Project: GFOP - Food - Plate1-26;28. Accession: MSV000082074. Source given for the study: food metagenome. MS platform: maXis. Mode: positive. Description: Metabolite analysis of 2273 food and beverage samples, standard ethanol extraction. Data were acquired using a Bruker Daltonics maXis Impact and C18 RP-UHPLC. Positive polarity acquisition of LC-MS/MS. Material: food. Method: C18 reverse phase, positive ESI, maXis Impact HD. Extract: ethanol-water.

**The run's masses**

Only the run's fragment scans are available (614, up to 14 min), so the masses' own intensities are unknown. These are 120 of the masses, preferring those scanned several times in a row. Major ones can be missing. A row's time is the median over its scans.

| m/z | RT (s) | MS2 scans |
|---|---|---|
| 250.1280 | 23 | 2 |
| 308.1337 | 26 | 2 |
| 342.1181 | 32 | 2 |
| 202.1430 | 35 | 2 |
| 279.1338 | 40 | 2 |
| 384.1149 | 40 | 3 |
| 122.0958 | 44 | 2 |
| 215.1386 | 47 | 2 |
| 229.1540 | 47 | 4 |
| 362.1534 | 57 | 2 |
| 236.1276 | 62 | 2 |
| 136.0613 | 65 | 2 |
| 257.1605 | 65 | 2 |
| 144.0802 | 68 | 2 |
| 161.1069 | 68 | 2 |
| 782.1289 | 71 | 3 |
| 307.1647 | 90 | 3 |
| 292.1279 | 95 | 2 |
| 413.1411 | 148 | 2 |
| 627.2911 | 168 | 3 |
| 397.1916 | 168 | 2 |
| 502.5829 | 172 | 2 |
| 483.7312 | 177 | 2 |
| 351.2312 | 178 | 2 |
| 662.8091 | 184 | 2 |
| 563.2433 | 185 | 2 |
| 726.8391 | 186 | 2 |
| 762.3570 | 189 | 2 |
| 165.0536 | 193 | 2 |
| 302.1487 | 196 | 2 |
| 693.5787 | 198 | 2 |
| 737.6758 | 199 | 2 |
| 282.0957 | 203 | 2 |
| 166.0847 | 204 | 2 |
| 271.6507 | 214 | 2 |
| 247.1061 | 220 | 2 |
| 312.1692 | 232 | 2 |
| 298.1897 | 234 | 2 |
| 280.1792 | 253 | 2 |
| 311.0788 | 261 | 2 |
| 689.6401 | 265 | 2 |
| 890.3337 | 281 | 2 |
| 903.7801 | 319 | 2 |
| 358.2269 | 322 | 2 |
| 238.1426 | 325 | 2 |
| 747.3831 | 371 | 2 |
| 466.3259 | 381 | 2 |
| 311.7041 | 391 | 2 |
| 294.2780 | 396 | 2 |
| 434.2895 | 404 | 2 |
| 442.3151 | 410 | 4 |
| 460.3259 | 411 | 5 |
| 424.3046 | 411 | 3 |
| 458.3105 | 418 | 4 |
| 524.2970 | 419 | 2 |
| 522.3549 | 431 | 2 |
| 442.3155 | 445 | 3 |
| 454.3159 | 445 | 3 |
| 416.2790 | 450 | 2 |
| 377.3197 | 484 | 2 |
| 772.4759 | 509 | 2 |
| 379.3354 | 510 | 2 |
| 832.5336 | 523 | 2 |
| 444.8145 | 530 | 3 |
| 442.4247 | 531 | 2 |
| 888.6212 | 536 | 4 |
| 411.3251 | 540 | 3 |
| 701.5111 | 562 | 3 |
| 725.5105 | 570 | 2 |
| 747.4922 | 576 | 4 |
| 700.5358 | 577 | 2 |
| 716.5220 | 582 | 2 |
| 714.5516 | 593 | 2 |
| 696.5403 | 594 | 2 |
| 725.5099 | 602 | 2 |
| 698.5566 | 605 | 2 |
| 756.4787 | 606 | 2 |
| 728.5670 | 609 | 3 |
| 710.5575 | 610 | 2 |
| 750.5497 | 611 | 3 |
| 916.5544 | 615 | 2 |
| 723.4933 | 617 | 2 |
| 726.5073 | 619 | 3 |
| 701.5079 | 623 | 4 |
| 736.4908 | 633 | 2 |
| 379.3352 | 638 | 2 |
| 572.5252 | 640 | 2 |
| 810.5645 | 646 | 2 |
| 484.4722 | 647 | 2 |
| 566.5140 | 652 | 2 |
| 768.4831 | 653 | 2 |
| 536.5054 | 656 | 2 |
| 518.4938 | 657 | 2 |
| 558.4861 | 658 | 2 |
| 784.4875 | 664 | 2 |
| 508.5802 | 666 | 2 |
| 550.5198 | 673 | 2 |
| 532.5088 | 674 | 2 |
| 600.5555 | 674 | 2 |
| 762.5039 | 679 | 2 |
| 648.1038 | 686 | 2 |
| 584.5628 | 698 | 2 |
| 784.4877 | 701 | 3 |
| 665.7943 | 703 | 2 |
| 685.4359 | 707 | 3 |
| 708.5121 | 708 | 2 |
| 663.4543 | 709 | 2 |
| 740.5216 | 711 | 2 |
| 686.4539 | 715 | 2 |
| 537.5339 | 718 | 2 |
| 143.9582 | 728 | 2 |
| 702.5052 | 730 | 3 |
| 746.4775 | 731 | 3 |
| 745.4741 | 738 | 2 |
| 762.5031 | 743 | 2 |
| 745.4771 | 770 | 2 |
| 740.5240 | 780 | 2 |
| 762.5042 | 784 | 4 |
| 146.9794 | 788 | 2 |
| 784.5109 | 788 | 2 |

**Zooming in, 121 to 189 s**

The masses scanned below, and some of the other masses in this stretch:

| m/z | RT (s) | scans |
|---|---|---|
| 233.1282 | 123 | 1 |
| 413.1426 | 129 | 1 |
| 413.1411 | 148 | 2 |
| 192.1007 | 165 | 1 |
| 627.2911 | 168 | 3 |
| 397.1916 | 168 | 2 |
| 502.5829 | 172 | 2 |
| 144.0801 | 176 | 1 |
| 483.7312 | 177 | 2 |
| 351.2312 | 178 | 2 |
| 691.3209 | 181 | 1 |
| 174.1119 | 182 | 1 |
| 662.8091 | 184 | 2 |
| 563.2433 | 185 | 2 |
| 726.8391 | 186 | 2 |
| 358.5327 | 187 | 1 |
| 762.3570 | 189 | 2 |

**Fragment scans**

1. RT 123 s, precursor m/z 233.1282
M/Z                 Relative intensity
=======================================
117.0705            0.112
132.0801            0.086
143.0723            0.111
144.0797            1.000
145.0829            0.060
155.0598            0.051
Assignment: Ion C13H17N2O2+, likely [M+H]+ of C13H16N2O2; structure open. Confidence 0.86. Class: Indoles and derivatives.
Assigned peaks:
- m/z 155.0598 C10H7N2+
- m/z 144.0797 C10H10N+ loss of C3H7NO2
- m/z 132.0801 C9H10N+
- m/z 117.0705 C9H9+

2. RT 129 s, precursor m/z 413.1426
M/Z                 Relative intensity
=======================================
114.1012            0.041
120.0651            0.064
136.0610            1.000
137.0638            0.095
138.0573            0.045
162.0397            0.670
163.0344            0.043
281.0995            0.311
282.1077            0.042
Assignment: Neutral formula C15H20N6O8 ([M+H]+); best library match N6-Threonylcarbamoyladenosine, SMILES CC(O)C(NC(=O)Nc1ncnc2c1ncn2C1OC(CO)C(O)C1O)C(=O)O.
Assigned peaks:
- m/z 282.1077 C12H16N3O5+
- m/z 120.0651 C4H10NO3+

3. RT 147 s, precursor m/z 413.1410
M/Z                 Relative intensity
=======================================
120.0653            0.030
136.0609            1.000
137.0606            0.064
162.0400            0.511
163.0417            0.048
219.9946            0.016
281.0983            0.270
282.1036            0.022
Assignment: N6-Threonylcarbamoyladenosine, C15H20N6O8, [M+H]+, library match (level 2). SMILES CC(O)C(NC(=O)Nc1ncnc2c1ncn2C1OC(CO)C(O)C1O)C(=O)O.
Assigned peaks:
- m/z 281.0983 C10H13N6O4+
- m/z 137.0606 C8H9O2+
- m/z 120.0653 C4H10NO3+

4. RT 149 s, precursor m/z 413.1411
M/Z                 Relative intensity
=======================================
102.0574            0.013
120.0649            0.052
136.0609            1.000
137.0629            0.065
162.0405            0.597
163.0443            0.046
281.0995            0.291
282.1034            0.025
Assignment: [M+H]+, C15H20N6O8, CC(O)C(NC(=O)Nc1ncnc2c1ncn2C1OC(CO)C(O)C1O)C(=O)O, N6-Threonylcarbamoyladenosine [level 2]. (Nucleosides, nucleotides, and analogues / Purine nucleosides).
Assigned peaks:
- m/z 120.0649 C4H10NO3+

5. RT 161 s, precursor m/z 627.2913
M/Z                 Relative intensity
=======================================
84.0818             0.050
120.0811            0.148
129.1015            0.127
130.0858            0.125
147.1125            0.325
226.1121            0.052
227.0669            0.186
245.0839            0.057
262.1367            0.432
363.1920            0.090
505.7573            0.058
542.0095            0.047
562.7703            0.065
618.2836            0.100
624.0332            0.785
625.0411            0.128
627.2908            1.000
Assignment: Fragments with one fitting formula: 120.0811 C8H10N+, 84.0818 C5H10N+.

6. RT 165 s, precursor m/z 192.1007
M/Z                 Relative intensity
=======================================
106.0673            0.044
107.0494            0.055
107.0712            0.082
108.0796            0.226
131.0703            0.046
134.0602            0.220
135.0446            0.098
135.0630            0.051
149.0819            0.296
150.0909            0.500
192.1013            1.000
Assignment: Composition C11H14NO2+; not identified further. Confidence 1.00. Class: Pyridines and derivatives.
Assigned peaks:
- m/z 192.1013 C11H14NO2+ precursor
- m/z 150.0909 C9H12NO+ loss of C2H2O
- m/z 135.0446 C8H7O2+ loss of C3H7N
- m/z 134.0602 C8H8NO+ loss of C3H6O
- m/z 108.0796 C7H10N+ loss of C4H4O2
- m/z 107.0494 C7H7O+ loss of C4H7NO

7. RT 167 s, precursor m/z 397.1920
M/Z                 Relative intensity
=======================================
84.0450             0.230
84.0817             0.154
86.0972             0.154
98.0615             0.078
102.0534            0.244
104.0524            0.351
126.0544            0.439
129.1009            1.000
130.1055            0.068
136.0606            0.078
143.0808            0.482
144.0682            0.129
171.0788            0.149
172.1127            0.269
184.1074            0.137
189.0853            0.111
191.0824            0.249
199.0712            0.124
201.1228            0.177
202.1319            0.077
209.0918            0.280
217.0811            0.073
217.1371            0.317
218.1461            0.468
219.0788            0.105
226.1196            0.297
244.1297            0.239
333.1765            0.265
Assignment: Mass differences fit CH2O2 + H2O to 333.1765. Fragments with one fitting formula: 102.0534 C4H8NO2+, 86.0972 C5H12N+, 84.0817 C5H10N+, 84.0450 C4H6NO+.

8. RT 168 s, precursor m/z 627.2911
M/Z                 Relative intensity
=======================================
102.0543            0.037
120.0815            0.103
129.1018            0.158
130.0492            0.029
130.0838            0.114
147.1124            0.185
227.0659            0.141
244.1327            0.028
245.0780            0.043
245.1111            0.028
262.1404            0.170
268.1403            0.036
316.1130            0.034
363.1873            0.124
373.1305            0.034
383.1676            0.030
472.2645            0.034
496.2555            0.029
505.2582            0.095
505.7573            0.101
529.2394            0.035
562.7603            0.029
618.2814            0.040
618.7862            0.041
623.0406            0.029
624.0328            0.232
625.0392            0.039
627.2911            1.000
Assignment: Fragments with one fitting formula: 102.0543 C4H8NO2+.

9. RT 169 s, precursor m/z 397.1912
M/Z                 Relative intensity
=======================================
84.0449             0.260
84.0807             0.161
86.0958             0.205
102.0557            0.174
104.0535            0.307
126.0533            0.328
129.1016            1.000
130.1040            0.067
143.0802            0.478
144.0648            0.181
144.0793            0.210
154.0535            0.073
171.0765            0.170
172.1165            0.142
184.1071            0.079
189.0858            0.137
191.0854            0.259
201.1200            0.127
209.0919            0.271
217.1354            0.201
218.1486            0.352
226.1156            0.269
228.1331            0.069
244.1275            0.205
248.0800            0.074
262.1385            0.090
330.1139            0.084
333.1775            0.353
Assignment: Mass differences fit CH2O2 + H2O to 333.1775. Fragments with one fitting formula: 102.0557 C4H8NO2+, 86.0958 C5H12N+, 84.0807 C5H10N+, 84.0449 C4H6NO+.

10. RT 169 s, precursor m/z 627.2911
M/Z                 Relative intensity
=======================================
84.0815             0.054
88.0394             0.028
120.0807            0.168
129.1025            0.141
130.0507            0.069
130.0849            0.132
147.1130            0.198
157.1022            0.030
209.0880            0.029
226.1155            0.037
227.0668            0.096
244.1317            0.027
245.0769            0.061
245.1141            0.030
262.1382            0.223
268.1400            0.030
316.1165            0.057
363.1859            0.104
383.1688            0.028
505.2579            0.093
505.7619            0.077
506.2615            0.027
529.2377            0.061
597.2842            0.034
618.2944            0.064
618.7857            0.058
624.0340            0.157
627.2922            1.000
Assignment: Mass differences fit CH2O to 597.2842. Fragments with one fitting formula: 120.0807 C8H10N+, 88.0394 C3H6NO2+, 84.0815 C5H10N+.

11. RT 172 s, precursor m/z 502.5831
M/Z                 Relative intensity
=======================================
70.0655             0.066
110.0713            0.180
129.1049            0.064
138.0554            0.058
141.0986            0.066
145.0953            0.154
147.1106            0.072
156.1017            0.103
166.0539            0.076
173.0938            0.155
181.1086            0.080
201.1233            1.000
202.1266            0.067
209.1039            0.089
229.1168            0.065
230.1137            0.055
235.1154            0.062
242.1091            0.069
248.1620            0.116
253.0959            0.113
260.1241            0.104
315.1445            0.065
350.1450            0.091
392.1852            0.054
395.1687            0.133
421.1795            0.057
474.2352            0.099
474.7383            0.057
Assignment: Fragments with one fitting formula: 147.1106 C6H15N2O2+, 145.0953 C6H13N2O2+, 70.0655 C4H8N+.

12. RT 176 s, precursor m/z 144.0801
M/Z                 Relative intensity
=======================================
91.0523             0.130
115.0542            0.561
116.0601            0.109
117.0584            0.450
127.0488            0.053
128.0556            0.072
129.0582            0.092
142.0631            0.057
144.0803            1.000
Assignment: Composition C10H10N+; not identified further. Confidence 1.00.
Assigned peaks:
- m/z 144.0803 C10H10N+ precursor
- m/z 115.0542 C9H7+ loss of CH3N
- m/z 91.0523 C7H7+ loss of C3H3N

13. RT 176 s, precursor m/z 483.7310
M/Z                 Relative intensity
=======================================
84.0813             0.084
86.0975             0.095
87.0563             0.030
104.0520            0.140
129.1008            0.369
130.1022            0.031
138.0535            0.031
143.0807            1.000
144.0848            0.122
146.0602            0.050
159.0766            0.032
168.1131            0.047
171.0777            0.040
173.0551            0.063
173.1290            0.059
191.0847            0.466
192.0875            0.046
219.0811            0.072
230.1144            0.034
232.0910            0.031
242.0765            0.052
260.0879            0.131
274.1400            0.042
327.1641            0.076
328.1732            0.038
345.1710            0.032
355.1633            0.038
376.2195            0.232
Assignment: Fragments with one fitting formula: 86.0975 C5H12N+, 84.0813 C5H10N+.

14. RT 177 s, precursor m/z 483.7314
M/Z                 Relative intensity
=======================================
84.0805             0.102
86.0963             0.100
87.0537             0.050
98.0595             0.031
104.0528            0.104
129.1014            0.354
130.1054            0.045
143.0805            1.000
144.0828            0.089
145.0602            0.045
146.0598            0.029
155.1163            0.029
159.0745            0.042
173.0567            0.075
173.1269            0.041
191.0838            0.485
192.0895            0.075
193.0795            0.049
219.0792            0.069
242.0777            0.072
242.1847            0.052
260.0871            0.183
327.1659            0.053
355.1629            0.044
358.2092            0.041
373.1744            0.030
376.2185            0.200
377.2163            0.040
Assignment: Fragments with one fitting formula: 86.0963 C5H12N+, 84.0805 C5H10N+.

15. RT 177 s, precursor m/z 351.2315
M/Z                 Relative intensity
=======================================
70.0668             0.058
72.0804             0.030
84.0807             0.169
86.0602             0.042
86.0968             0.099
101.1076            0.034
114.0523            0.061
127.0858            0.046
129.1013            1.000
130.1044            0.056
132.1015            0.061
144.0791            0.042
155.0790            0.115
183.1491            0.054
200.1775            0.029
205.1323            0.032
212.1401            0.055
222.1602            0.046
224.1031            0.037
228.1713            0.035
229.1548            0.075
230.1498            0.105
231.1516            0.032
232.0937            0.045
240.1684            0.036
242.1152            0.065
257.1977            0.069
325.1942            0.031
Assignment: Fragments with one fitting formula: 86.0968 C5H12N+, 84.0807 C5H10N+.

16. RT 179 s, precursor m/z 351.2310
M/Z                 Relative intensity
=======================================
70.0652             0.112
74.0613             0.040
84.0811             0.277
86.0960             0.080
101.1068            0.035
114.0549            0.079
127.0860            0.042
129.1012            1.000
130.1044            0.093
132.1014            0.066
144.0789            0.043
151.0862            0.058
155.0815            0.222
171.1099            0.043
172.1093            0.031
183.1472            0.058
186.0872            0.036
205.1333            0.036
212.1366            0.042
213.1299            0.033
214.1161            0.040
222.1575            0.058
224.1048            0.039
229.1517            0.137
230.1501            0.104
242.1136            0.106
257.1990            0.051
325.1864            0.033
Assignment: Fragments with one fitting formula: 114.0549 C5H8NO2+, 86.0960 C5H12N+, 84.0811 C5H10N+, 70.0652 C4H8N+.

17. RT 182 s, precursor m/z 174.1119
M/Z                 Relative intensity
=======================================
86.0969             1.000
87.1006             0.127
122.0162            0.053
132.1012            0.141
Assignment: Ion C8H16NO3+, likely [M+H]+ of C8H15NO3; structure open. Confidence 0.88. Class: Carboxylic acids and derivatives.
Ranked candidates for C8H15NO3 [M+H]+:
- N-Acetyl-allo-isoleucine, CCC(C)C(NC(C)=O)C(=O)O: 0.32
- N-acetyl-l-leucine, CC(=O)NC(CC(C)C)C(=O)O: 0.10
- N-acetyl-d-norleucine, CCCCC(NC(C)=O)C(=O)O: 0.09
- none of these: 0.49
Assigned peaks:
- m/z 132.1012 C6H14NO2+ loss of C2H2O
- m/z 86.0969 C5H12N+ loss of C3H4O3

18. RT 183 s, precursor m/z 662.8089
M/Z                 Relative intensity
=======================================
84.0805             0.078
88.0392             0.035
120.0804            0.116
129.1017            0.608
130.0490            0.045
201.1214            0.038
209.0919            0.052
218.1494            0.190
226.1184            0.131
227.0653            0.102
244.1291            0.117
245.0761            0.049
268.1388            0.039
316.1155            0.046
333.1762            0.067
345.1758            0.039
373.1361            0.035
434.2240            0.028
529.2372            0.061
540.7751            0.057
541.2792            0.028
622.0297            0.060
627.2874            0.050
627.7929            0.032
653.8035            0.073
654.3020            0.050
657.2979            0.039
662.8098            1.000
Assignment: Fragments with one fitting formula: 120.0804 C8H10N+, 88.0392 C3H6NO2+, 84.0805 C5H10N+.

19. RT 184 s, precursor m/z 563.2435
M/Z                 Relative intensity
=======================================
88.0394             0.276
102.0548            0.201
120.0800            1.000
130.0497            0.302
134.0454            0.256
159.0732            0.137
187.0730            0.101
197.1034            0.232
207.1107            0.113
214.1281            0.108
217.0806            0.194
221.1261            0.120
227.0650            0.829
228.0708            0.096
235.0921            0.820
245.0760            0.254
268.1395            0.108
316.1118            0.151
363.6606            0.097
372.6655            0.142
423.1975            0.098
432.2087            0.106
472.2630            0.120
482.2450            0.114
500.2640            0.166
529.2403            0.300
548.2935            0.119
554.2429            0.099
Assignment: Fragments with one fitting formula: 102.0548 C4H8NO2+, 88.0394 C3H6NO2+.

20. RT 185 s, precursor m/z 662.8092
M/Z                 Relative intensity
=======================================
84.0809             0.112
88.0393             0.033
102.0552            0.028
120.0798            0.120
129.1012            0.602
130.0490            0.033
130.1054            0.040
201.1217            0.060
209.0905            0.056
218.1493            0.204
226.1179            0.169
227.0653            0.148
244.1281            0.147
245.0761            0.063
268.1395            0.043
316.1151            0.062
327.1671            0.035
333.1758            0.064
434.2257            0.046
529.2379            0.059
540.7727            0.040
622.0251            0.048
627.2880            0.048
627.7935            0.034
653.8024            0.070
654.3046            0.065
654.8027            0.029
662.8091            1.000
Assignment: Fragments with one fitting formula: 88.0393 C3H6NO2+, 84.0809 C5H10N+.

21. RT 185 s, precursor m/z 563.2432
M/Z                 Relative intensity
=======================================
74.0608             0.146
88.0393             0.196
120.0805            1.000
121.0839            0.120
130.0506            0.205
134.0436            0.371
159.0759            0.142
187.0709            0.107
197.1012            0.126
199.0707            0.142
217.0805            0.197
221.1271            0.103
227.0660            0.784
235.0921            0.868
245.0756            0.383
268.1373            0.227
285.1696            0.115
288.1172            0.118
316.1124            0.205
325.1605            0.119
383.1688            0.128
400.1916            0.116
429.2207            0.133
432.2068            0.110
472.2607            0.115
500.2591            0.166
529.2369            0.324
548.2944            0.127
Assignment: Ranked ion formulas (unconfirmed): C24H39N2O13+ 0.09. Fragments with one fitting formula: 120.0805 C8H10N+, 88.0393 C3H6NO2+, 74.0608 C3H8NO+.

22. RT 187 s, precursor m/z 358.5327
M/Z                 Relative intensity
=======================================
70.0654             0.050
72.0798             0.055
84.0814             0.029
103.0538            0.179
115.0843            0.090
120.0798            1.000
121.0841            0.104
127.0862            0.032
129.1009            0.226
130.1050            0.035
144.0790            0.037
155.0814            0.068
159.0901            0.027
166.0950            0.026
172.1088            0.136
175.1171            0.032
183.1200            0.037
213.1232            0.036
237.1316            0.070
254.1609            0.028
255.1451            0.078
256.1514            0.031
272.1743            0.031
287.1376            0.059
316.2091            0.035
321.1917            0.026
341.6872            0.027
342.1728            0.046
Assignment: Fragments with one fitting formula: 72.0798 C4H10N+, 70.0654 C4H8N+.

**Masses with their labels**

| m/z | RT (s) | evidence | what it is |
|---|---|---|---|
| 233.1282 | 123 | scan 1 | probably C13H16N2O2 [M+H]+ |
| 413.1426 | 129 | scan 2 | putatively N6-Threonylcarbamoyladenosine, C15H20N6O8 [M+H]+ |
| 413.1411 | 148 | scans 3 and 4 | putatively N6-Threonylcarbamoyladenosine, C15H20N6O8 [M+H]+ |
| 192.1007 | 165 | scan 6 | C11H14NO2+ |
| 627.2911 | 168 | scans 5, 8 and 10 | not assigned |
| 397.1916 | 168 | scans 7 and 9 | not assigned |
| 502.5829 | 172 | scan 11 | not assigned |
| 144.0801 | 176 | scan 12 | C10H10N+ |
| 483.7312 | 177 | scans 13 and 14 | not assigned |
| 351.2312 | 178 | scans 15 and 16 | not assigned |
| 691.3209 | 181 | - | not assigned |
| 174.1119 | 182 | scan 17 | probably C8H15NO3 [M+H]+ |
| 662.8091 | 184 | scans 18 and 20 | not assigned |
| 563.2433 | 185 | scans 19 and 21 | not assigned |
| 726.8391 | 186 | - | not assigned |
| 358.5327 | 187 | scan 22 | not assigned |
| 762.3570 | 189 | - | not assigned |